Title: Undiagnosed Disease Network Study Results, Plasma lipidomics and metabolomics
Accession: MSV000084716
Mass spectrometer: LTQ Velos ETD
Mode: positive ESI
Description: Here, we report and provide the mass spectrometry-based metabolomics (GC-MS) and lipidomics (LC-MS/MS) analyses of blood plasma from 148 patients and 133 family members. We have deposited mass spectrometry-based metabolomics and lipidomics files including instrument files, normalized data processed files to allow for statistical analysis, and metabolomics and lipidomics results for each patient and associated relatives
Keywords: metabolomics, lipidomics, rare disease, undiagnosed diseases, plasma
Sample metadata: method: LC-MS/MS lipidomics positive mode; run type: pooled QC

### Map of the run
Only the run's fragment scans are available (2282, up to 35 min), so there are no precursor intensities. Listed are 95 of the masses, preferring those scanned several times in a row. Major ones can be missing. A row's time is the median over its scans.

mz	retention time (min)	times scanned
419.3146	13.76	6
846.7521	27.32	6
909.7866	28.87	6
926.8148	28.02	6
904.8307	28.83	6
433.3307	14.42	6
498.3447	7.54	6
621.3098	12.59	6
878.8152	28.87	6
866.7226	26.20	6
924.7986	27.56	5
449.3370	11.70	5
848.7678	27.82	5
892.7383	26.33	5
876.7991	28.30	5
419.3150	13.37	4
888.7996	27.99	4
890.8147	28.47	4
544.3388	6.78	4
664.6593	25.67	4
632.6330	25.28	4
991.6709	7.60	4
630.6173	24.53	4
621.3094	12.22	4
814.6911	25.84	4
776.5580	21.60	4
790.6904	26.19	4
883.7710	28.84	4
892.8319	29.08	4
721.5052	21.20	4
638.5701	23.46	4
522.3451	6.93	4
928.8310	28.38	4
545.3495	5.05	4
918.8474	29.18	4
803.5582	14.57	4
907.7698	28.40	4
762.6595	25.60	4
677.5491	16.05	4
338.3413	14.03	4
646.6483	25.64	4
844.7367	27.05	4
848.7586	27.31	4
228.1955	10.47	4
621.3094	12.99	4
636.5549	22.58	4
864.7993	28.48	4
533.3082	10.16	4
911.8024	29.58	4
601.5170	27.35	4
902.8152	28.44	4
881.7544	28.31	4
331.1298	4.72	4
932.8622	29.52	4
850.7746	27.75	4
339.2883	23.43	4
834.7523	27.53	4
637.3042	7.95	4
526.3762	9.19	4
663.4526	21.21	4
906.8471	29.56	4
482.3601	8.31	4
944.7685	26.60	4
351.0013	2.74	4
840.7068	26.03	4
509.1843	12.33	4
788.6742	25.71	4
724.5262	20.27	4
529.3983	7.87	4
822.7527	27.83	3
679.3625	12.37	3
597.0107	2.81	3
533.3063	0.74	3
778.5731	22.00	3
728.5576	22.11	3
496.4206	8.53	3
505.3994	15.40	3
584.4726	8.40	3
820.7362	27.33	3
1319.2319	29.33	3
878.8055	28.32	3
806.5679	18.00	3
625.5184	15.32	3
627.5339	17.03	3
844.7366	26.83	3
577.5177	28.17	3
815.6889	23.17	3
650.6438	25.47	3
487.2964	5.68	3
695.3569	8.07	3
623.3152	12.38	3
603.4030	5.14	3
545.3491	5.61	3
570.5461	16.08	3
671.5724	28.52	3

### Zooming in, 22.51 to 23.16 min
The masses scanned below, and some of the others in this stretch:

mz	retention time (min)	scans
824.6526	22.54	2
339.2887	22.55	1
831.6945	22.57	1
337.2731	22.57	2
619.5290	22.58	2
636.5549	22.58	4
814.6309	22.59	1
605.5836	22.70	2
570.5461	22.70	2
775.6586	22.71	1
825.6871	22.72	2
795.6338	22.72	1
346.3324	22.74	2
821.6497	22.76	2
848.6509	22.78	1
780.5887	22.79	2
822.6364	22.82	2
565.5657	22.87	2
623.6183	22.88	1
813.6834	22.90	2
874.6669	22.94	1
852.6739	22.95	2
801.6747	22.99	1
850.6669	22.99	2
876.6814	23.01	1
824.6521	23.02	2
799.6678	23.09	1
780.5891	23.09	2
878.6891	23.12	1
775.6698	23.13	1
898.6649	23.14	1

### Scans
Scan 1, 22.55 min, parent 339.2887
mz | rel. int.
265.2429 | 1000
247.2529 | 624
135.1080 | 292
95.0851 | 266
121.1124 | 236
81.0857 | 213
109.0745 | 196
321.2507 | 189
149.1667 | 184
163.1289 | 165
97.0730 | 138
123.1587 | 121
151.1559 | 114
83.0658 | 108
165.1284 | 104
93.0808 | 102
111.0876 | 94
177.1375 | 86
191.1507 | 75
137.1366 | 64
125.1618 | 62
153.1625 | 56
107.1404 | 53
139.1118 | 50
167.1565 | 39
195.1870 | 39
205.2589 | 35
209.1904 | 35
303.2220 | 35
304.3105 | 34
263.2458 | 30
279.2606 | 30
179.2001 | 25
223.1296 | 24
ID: Tentative composition C21H39O3+. A better scan would help confirm this.

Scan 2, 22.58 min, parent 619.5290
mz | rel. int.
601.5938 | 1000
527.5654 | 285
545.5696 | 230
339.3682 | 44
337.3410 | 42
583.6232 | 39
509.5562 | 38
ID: Likely inorganic or metal-containing ion.

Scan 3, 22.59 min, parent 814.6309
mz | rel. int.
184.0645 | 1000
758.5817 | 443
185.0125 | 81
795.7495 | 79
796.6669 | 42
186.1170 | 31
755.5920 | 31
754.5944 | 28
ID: Tentative composition C46H89NO8P+. Likely class: Glycerophospholipids. A better scan would help confirm this.

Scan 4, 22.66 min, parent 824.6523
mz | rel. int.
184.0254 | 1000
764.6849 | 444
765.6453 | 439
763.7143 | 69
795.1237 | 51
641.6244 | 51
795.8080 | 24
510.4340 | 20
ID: The ion is C48H91NO7P+. A better scan would help confirm this.

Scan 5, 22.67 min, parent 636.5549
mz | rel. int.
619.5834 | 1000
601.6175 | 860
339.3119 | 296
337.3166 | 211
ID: Tentative composition C39H74NO5+. A better scan would help confirm this. Much of the strong signal is not assigned to this ion.

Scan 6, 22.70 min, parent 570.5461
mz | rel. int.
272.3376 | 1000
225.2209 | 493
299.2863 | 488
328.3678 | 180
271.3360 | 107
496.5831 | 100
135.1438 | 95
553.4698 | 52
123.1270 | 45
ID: Tentative composition C35H72NO4+. A better scan would help confirm this.

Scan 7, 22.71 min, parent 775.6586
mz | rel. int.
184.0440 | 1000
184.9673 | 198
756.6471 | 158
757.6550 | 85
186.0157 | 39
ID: Tentatively the lipid PE-Cer 42:1;O2 (C44H89N2O6P, [M+H]+). What was isolated is the M+2 isotope of that ion.

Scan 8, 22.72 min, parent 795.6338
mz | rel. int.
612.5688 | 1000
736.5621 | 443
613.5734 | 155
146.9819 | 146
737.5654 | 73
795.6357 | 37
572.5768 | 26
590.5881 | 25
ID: C44H89N2NaO6P+; most likely C44H89N2O6P as [M+Na]+. No structure assigned. Likely class: Sphingolipids.
Peak formulas, by exact mass: 146.9819 C2H5NaO4P+; 736.5621 C41H80NNaO6P+ (C3H9N lost); 795.6357 C44H89N2NaO6P+ (precursor)

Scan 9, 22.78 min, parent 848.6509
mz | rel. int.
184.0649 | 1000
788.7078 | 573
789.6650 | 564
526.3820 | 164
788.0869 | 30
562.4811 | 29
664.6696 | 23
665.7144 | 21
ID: Tentative composition C50H91NO7P+. A better scan would help confirm this.

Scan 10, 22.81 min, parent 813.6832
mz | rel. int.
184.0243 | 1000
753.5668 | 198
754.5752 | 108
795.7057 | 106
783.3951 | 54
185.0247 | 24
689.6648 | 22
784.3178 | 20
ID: The ion is C47H94N2O6P+.

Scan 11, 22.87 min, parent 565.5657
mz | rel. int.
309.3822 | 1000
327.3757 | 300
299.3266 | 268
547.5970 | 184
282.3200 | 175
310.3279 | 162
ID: Tentative composition C36H73N2O2+. A better scan would help confirm this. Much of the strong signal is not assigned to this ion.

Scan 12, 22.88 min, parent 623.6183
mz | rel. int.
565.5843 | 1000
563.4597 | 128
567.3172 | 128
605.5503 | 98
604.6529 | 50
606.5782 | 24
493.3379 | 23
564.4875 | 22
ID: Likely inorganic or metal-containing ion. A better scan would help confirm this.

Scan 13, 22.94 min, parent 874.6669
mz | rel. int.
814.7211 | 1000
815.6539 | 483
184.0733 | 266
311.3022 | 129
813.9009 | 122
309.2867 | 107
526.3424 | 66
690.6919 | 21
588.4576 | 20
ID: Tentative composition C52H93NO7P+. A better scan would help confirm this. Much of the strong signal is not assigned to this ion.

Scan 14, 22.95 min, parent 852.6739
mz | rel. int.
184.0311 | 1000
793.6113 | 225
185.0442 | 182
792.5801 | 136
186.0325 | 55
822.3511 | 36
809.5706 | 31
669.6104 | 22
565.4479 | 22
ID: Tentatively the lipid PC 42:3 (C50H94NO8P, [M+H-H2O]+). What was isolated is the M+2 isotope of that ion.

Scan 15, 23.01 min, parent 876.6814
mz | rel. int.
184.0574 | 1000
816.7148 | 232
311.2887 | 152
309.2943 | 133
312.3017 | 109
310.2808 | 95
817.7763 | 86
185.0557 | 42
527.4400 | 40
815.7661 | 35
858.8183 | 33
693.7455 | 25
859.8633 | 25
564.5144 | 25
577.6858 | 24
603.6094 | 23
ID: Tentative composition C52H95NO7P+. A better scan would help confirm this.

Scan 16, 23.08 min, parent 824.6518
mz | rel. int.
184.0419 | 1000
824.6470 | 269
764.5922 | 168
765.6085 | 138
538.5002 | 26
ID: The ion is C48H91NO7P+. A better scan would help confirm this.

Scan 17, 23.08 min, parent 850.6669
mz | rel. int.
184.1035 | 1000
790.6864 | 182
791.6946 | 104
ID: Tentative composition C50H93NO7P+. Much of the strong signal is not assigned to this ion.

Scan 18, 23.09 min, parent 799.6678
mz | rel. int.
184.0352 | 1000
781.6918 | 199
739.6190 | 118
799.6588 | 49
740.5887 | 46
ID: Tentative composition C46H92N2O6P+. A better scan would help confirm this.

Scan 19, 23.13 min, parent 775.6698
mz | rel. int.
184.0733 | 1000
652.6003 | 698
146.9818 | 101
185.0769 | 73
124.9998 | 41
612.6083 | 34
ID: Tentatively the lipid SM 39:0;O2 (C44H91N2O6P, [M+H]+).
Peak formulas, by exact mass: 124.9998 C2H6O4P+; 184.0733 C5H15NO4P+

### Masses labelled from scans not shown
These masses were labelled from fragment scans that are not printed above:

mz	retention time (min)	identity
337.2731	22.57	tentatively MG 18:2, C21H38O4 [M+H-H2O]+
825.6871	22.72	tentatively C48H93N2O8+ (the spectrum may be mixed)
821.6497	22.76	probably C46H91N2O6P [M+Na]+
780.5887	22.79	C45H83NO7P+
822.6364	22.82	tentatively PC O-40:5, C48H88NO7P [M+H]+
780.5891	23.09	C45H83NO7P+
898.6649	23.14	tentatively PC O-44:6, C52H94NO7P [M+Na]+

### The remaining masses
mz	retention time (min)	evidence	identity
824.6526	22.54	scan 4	probably C48H91NO7P+
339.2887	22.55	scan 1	tentatively C21H39O3+
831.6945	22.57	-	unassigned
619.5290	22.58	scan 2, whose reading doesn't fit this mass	unassigned
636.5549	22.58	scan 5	tentatively C39H74NO5+ (the spectrum may be mixed)
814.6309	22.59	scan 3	tentatively C46H89NO8P+
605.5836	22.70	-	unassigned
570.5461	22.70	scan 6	tentatively C35H72NO4+
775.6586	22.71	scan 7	perhaps an isotope peak of C44H90N2O6P+
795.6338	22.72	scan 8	probably C44H89N2O6P [M+Na]+
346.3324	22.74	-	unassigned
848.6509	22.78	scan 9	tentatively C50H91NO7P+
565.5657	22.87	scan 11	tentatively C36H73N2O2+ (the spectrum may be mixed)
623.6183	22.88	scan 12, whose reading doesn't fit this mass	unassigned
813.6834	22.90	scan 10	probably C47H94N2O6P+
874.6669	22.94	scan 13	tentatively C52H93NO7P+ (the spectrum may be mixed)
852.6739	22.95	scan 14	perhaps an isotope peak of C50H93NO7P+
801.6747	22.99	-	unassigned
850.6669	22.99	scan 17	tentatively C50H93NO7P+ (the spectrum may be mixed)
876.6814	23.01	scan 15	tentatively C52H95NO7P+
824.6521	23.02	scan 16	probably C48H91NO7P+
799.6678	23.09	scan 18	tentatively C46H92N2O6P+
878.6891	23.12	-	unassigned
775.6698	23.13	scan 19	tentatively SM 39:0;O2, C44H91N2O6P [M+H]+